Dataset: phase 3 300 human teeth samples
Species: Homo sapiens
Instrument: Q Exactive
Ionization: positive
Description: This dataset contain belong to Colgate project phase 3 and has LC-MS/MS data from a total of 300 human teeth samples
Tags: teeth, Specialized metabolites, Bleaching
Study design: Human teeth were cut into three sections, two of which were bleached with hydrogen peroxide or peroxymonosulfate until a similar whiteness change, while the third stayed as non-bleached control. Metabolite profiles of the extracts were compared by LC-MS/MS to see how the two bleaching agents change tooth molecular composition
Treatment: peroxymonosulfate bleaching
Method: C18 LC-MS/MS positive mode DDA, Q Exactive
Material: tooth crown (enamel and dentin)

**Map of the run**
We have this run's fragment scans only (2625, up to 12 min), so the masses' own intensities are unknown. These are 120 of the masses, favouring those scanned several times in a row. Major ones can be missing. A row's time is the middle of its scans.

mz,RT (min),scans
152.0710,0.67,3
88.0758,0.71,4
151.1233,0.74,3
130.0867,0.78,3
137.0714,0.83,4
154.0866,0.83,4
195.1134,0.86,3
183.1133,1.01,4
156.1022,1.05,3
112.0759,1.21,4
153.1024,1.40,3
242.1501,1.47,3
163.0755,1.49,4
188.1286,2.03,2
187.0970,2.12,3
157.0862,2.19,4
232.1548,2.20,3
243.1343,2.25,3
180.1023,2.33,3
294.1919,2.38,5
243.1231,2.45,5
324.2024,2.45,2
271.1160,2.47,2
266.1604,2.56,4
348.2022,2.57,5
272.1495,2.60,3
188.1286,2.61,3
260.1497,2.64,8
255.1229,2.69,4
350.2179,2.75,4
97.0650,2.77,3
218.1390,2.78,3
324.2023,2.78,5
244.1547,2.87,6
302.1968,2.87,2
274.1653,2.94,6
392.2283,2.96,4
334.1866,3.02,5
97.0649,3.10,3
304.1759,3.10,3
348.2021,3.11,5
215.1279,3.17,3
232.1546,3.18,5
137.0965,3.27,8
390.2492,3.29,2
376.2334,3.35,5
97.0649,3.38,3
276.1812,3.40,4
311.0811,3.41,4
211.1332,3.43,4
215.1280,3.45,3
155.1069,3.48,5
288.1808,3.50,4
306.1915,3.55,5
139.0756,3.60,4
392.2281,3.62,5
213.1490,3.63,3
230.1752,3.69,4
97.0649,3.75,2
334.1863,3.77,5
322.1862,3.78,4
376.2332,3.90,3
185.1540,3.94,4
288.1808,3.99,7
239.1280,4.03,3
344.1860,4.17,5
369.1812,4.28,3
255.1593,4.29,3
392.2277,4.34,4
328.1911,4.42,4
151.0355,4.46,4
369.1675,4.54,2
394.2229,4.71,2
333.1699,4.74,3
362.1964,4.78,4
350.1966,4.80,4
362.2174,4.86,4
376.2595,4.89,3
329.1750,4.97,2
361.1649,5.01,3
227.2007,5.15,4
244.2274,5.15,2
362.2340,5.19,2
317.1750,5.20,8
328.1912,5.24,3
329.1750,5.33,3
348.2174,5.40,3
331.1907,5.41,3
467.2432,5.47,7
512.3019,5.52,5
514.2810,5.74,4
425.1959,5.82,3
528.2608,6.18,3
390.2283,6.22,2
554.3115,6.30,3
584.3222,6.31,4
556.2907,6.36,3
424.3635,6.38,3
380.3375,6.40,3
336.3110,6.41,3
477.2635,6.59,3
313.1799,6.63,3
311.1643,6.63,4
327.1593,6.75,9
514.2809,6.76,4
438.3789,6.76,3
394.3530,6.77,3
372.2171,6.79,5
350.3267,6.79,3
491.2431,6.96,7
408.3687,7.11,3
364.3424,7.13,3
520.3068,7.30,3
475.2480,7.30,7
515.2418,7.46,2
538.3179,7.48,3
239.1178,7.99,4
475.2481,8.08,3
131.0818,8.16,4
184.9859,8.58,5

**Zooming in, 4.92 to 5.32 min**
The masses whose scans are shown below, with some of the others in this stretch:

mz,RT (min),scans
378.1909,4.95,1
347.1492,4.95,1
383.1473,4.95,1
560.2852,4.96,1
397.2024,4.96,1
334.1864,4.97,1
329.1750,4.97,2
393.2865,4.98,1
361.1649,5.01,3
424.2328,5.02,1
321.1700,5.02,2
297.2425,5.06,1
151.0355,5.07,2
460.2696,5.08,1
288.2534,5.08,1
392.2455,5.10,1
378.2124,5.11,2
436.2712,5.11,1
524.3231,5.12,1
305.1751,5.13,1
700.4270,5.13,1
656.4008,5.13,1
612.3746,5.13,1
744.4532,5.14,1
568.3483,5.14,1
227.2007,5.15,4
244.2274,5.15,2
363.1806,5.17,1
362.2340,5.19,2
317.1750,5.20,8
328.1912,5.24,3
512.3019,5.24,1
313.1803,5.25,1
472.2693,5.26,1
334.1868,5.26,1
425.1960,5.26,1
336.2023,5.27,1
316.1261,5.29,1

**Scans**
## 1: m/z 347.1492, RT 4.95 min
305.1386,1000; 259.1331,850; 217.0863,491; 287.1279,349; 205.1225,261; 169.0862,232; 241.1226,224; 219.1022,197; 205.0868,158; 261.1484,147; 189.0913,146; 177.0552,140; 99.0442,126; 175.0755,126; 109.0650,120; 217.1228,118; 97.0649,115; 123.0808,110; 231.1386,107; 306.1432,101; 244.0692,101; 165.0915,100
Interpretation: [M+H]+ of C19H22O6; a weak lead is C=C(C)C1(O)OC2CC3(C)OC(=CC3=O)C(C)=CC3OC(=O)C1(C)C32 or something close to it.
Peaks:
- 97.0649 C6H9O+
- 99.0442 C5H7O2+
- 109.0650 C7H9O+
- 165.0915 C10H13O2+
- 169.0862 C9H13O3+
- 175.0755 C11H11O2+
- 177.0552 C10H9O3+
- 189.0913 C12H13O2+
- 205.0868 C12H13O3+
- 205.1225 C13H17O2+
- 217.0863 C13H13O3+
- 217.1228 C14H17O2+
- 219.1022 C13H15O3+
- 231.1386 C15H19O2+
- 241.1226 C16H17O2+
- 259.1331 C16H19O3+ (loss of C3H4O3)
- 261.1484 C16H21O3+ (loss of C3H2O3)
- 287.1279 C17H19O4+ (loss of C2H4O2)
- 305.1386 C17H21O5+ (loss of C2H2O)

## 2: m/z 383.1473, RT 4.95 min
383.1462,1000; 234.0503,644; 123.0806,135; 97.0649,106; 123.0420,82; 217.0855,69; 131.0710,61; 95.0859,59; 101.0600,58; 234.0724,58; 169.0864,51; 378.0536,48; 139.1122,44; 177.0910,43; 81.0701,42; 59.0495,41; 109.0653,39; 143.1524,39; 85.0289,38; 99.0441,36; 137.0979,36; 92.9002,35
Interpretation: Tentative composition C20H24NaO6+. This scan alone may not settle the call.
Peaks:
- 59.0495 C3H7O+
- 81.0701 C6H9+
- 85.0289 C4H5O2+
- 95.0859 C7H11+
- 97.0649 C6H9O+
- 99.0441 C5H7O2+
- 101.0600 C5H9O2+
- 109.0653 C7H9O+
- 123.0420 C5H8NaO2+
- 131.0710 C6H11O3+
- 139.1122 C9H15O+
- 169.0864 C9H13O3+
- 177.0910 C11H13O2+
- 217.0855 C13H13O3+
- 234.0503 C10H11NaO5+•
- 383.1462 precursor

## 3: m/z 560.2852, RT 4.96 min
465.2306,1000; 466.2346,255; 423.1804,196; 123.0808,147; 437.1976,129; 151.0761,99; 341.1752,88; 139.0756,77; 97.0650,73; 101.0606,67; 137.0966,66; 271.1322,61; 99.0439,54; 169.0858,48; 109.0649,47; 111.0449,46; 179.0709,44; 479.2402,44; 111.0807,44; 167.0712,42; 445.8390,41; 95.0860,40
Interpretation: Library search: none. No formula scored well. Small ions: 151.0761 C9H11O2+, 137.0966 C9H13O+, 99.0439 C5H7O2+, 97.0650 C6H9O+.

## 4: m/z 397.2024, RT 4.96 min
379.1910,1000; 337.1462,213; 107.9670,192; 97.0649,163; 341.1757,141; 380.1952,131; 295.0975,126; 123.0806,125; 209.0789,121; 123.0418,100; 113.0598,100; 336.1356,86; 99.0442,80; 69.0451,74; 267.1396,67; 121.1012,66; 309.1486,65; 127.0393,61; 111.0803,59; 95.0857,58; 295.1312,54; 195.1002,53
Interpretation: Ion C24H29O5+, likely [M+H]+ of C24H28O5; structure open.
Peaks:
- 95.0857 C7H11+
- 97.0649 C6H9O+
- 99.0442 C5H7O2+
- 111.0803 C7H11O+
- 113.0598 C6H9O2+
- 121.1012 C9H13+
- 127.0393 C6H7O3+
- 295.0975 C18H15O4+
- 309.1486 C20H21O3+ (loss of C4H8O2)
- 341.1757 C21H25O4+ (loss of C3H4O)
- 379.1910 C24H27O4+ (loss of H2O)

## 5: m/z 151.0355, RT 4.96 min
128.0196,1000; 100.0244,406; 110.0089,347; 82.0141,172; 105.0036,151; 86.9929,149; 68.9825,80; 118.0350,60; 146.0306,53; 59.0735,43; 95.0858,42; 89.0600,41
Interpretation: Reads as magnesium adduct ion (MgC5H7N2O2+).

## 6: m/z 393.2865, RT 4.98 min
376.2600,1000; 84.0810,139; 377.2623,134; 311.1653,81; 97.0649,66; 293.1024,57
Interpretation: Tentative composition C21H37N4O3+.
Peaks:
- 84.0810 C5H10N+
- 97.0649 C6H9O+
- 376.2600 C21H34N3O3+ (loss of NH3)

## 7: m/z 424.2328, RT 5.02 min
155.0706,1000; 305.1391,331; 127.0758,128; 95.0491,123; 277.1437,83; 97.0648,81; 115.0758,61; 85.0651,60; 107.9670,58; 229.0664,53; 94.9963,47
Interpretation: Ion C22H34NO7+, likely [M+NH4]+ of C22H30O7; structure open. This scan alone may not settle the call.
Peaks:
- 85.0651 C5H9O+
- 95.0491 C6H7O+
- 97.0648 C6H9O+
- 115.0758 C6H11O2+
- 127.0758 C7H11O2+
- 155.0706 C8H11O3+
- 277.1437 C16H21O4+
- 305.1391 C17H21O5+

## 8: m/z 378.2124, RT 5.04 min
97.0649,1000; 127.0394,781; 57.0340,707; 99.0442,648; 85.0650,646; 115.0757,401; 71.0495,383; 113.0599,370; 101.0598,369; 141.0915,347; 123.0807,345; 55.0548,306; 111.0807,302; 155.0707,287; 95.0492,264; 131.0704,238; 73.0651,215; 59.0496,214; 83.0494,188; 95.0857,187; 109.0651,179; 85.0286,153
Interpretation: Ion C17H32NO8+, likely [M+NH4]+ of C17H28O8; structure open.
Peaks:
- 55.0548 C4H7+
- 57.0340 C3H5O+
- 59.0496 C3H7O+
- 71.0495 C4H7O+
- 73.0651 C4H9O+
- 83.0494 C5H7O+
- 85.0286 C4H5O2+
- 85.0650 C5H9O+
- 95.0492 C6H7O+
- 95.0857 C7H11+
- 97.0649 C6H9O+
- 99.0442 C5H7O2+
- 101.0598 C5H9O2+
- 109.0651 C7H9O+
- 111.0807 C7H11O+
- 113.0599 C6H9O2+
- 115.0757 C6H11O2+
- 127.0394 C6H7O3+
- 131.0704 C6H11O3+
- 141.0915 C8H13O2+
- 155.0707 C8H11O3+

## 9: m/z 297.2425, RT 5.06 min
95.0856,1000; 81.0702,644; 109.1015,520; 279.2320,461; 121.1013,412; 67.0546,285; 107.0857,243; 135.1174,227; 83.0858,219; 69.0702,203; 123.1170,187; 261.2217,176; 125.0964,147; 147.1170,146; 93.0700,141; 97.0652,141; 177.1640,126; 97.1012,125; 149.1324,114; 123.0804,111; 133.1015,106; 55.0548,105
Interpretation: A weak lead: FA 18:1;O2, C18H34O4, [M+H-H2O]+.
Peaks:
- 55.0548 C4H7+
- 67.0546 C5H7+
- 69.0702 C5H9+
- 81.0702 C6H9+
- 83.0858 C6H11+
- 93.0700 C7H9+
- 95.0856 C7H11+
- 97.0652 C6H9O+
- 97.1012 C7H13+
- 107.0857 C8H11+
- 109.1015 C8H13+
- 121.1013 C9H13+
- 123.1170 C9H15+
- 125.0964 C8H13O+
- 133.1015 C10H13+
- 135.1174 C10H15+
- 147.1170 C11H15+
- 149.1324 C11H17+
- 177.1640 C13H21+
- 261.2217 C18H29O+ (loss of 2 H2O)
- 279.2320 C18H31O2+ (loss of H2O)

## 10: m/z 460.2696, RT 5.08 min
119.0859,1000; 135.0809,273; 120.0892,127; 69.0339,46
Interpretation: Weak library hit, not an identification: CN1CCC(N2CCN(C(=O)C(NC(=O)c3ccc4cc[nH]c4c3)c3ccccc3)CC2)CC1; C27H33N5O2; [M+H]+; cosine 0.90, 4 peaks. No formula scored well. Small ions: 135.0809 C9H11O+, 119.0859 C9H11+.

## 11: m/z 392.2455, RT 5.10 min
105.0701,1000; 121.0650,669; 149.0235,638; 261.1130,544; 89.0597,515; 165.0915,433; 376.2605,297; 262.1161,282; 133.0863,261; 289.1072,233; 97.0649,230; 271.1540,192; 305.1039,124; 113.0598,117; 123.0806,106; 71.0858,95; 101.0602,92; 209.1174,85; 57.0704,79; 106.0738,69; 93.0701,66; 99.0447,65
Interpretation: Tentative composition C22H34NO5+.
Peaks:
- 57.0704 C4H9+
- 71.0858 C5H11+
- 93.0701 C7H9+
- 97.0649 C6H9O+
- 99.0447 C5H7O2+
- 101.0602 C5H9O2+
- 105.0701 C8H9+
- 113.0598 C6H9O2+
- 121.0650 C8H9O+
- 149.0235 C8H5O3+
- 165.0915 C10H13O2+
- 209.1174 C12H17O3+
- 261.1130 C15H17O4+
- 271.1540 C14H23O5+

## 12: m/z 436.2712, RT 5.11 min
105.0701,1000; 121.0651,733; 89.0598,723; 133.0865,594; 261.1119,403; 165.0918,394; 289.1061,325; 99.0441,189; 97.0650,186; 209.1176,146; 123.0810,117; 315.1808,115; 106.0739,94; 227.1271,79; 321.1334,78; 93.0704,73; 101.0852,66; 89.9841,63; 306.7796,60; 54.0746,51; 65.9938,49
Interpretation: Ion C24H38NO6+, likely [M+NH4]+ of C24H34O6; structure open.
Peaks:
- 93.0704 C7H9+
- 97.0650 C6H9O+
- 99.0441 C5H7O2+
- 105.0701 C8H9+
- 121.0651 C8H9O+
- 165.0918 C10H13O2+
- 209.1176 C12H17O3+
- 261.1119 C15H17O4+
- 315.1808 C16H27O6+
- 321.1334 C17H21O6+
Structure candidates for C24H34O6 [M+NH4]+, most likely first:
- CC(c1ccccc1)c1ccc(OCCOCCOCCOCCOCCO)cc1 (in silico): 10%
- something else: 90%

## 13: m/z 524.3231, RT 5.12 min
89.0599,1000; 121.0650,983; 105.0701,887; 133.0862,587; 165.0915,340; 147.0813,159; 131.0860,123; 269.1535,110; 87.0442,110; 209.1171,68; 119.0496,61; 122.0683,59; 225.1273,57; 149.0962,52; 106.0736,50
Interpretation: Tentative composition C28H46NO8+.
Peaks:
- 87.0442 C4H7O2+
- 105.0701 C8H9+
- 119.0496 C8H7O+
- 121.0650 C8H9O+
- 131.0860 C10H11+
- 147.0813 C10H11O+
- 149.0962 C10H13O+
- 165.0915 C10H13O2+
- 209.1171 C12H17O3+
- 225.1273 C16H17O+
- 269.1535 C18H21O2+

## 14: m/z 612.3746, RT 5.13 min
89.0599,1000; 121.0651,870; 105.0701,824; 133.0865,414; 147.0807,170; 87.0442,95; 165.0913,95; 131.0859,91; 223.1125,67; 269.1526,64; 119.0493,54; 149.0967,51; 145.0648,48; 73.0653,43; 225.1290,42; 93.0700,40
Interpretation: Ion C32H54NO10+, likely [M+NH4]+ of C32H50O10; structure open.
Peaks:
- 73.0653 C4H9O+
- 87.0442 C4H7O2+
- 89.0599 C4H9O2+
- 93.0700 C7H9+
- 105.0701 C8H9+
- 119.0493 C8H7O+
- 121.0651 C8H9O+
- 131.0859 C10H11+
- 133.0865 C6H13O3+
- 145.0648 C10H9O+
- 147.0807 C10H11O+
- 149.0967 C10H13O+
- 165.0913 C10H13O2+
- 223.1125 C16H15O+
Structure candidates for C32H50O10 [M+NH4]+, most likely first:
- CC(c1ccccc1)c1ccc(OCCOCCOCCOCCOCCOCCOCCOCCOCCO)cc1 (in silico): 9%
- OCCOCCOCCOCCOCCOCCOCCOCCOCCOc1ccccc1CCc1ccccc1 (in silico): 3%
- something else: 88%

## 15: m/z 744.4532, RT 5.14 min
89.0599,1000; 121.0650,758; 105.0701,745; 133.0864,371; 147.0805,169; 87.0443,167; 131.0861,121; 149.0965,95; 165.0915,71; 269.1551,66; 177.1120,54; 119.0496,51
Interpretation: Ion C38H66NO13+, likely [M+NH4]+ of C38H62O13; structure open.
Peaks:
- 87.0443 C4H7O2+
- 89.0599 C4H9O2+
- 105.0701 C8H9+
- 119.0496 C8H7O+
- 121.0650 C8H9O+
- 131.0861 C10H11+
- 133.0864 C6H13O3+
- 147.0805 C10H11O+
- 149.0965 C10H13O+
- 165.0915 C10H13O2+
- 177.1120 C8H17O4+
- 269.1551 C18H21O2+

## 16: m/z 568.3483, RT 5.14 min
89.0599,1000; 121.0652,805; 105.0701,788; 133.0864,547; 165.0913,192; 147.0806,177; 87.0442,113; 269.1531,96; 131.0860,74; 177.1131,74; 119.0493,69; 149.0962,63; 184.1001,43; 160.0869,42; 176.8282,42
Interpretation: Ion C30H50NO9+, likely [M+NH4]+ of C30H46O9; structure open.
Peaks:
- 87.0442 C4H7O2+
- 89.0599 C4H9O2+
- 105.0701 C8H9+
- 119.0493 C8H7O+
- 121.0652 C8H9O+
- 131.0860 C10H11+
- 133.0864 C6H13O3+
- 147.0806 C10H11O+
- 149.0962 C10H13O+
- 165.0913 C10H13O2+
- 177.1131 C8H17O4+
Structure candidates for C30H46O9 [M+NH4]+, most likely first:
- CC(c1ccccc1)c1ccc(OCCOCCOCCOCCOCCOCCOCCOCCO)cc1 (in silico): 10%
- something else: 90%

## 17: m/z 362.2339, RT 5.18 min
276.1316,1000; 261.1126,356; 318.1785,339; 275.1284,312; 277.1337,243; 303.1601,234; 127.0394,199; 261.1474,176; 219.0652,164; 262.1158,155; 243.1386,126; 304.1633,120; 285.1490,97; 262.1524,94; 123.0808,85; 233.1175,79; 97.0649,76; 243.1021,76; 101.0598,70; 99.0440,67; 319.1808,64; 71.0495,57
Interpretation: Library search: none. No formula scored well. Losses from the precursor: C3H9N to 303.1601. Small ions: 127.0394 C6H7O3+, 101.0598 C5H9O2+, 99.0440 C5H7O2+, 97.0649 C6H9O+, 71.0495 C4H7O+.

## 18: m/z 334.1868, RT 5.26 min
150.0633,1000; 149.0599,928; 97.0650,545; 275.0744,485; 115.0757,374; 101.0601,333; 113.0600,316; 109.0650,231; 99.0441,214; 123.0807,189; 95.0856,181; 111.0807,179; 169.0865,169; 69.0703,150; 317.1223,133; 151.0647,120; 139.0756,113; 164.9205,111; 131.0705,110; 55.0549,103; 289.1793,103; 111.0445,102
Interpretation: Tentative composition C15H28NO7+.
Peaks:
- 55.0549 C4H7+
- 69.0703 C5H9+
- 95.0856 C7H11+
- 97.0650 C6H9O+
- 99.0441 C5H7O2+
- 101.0601 C5H9O2+
- 109.0650 C7H9O+
- 111.0445 C6H7O2+
- 111.0807 C7H11O+
- 113.0600 C6H9O2+
- 115.0757 C6H11O2+
- 131.0705 C6H11O3+
- 139.0756 C8H11O2+
- 149.0599 C9H9O2+
- 169.0865 C9H13O3+

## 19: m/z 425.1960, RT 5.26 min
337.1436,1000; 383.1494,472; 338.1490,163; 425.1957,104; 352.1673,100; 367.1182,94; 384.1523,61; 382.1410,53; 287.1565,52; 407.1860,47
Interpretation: Tentative composition C25H29O6+.
Peaks:
- 337.1436 C21H21O4+ (loss of C4H8O2)
- 352.1673 C22H24O4+•
- 367.1182 C21H19O6+ (loss of C4H10)
- 383.1494 C22H23O6+ (loss of C3H6)
- 407.1860 C25H27O5+ (loss of H2O)
- 425.1957 precursor

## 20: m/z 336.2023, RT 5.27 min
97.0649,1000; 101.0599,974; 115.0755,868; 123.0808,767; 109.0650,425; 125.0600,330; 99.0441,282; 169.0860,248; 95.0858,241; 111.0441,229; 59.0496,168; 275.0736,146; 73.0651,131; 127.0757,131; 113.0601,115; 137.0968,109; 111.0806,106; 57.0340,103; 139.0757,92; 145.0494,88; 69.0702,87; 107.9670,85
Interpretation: Ion C15H30NO7+, likely [M+NH4]+ of C15H26O7; structure open.
Peaks:
- 57.0340 C3H5O+
- 59.0496 C3H7O+
- 69.0702 C5H9+
- 73.0651 C4H9O+
- 95.0858 C7H11+
- 97.0649 C6H9O+
- 99.0441 C5H7O2+
- 101.0599 C5H9O2+
- 109.0650 C7H9O+
- 111.0441 C6H7O2+
- 111.0806 C7H11O+
- 113.0601 C6H9O2+
- 115.0755 C6H11O2+
- 125.0600 C7H9O2+
- 127.0757 C7H11O2+
- 137.0968 C9H13O+
- 139.0757 C8H11O2+
- 145.0494 C6H9O4+
- 169.0860 C9H13O3+

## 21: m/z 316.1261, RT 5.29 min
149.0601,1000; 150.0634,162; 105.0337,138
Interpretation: Ion C18H19O5+, likely [M+H]+ of C18H18O5; structure open. What was isolated is the M+1 isotope of that ion.

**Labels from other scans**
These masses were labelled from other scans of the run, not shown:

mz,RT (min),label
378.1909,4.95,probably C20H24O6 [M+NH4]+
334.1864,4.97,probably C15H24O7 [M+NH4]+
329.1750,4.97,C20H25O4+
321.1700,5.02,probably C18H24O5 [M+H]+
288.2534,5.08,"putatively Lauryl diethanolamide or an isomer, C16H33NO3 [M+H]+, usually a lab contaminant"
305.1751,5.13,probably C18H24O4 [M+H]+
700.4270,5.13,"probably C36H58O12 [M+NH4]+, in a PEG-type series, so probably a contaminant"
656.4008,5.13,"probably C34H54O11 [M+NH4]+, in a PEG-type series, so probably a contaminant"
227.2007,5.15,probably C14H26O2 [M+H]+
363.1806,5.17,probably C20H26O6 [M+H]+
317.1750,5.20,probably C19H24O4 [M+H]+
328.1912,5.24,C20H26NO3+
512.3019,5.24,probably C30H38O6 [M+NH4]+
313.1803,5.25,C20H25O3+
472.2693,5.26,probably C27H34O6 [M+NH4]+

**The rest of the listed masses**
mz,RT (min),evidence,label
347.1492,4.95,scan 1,"tentatively C=C(C)C1(O)OC2CC3(C)OC(=CC3=O)C(C)=CC3OC(=O)C1(C)C32 or an isomer, C19H22O6 [M+H]+"
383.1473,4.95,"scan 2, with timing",probably [M+Na]+ of the molecule that gives 378.1909 (C20H24O6)
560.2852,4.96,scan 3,no label
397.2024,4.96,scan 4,probably C24H28O5 [M+H]+
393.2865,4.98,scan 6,tentatively C21H37N4O3+
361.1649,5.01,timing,probably [M+H]+ of the molecule that gives 378.1909 (C20H24O6)
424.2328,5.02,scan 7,probably C22H30O7 [M+NH4]+
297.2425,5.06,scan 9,"tentatively FA 18:1;O2, C18H34O4 [M+H-H2O]+"
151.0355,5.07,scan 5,probably a magnesium adduct ion
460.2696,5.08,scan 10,no label
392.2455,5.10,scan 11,tentatively C22H34NO5+
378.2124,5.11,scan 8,probably C17H28O8 [M+NH4]+
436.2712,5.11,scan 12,probably C24H34O6 [M+NH4]+
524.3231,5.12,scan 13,"tentatively C28H46NO8+, in a PEG-type series, so probably a contaminant"
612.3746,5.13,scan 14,"probably C32H50O10 [M+NH4]+, in a PEG-type series, so probably a contaminant"
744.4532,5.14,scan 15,"probably C38H62O13 [M+NH4]+, in a PEG-type series, so probably a contaminant"
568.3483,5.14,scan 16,"probably C30H46O9 [M+NH4]+, in a PEG-type series, so probably a contaminant"
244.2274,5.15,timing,probably [M+NH4]+ of the molecule that gives 227.2007 (C14H26O2)
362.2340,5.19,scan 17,no label
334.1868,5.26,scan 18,tentatively C15H28NO7+
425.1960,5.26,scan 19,tentatively C25H29O6+
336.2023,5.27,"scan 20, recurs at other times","probably C15H26O7 [M+NH4]+ (perhaps background, or a peak's tail)"
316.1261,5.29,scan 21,perhaps an isotope peak of C18H19O5+

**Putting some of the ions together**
- At 4.95 min, 3 masses probably come from one molecule, C20H24O6: 378.1909 [M+NH4]+, 361.1649 [M+H]+ and 383.1473 [M+Na]+.
- At 5.15 min, 2 masses probably come from one molecule, C14H26O2: 227.2007 [M+H]+ and 244.2274 [M+NH4]+.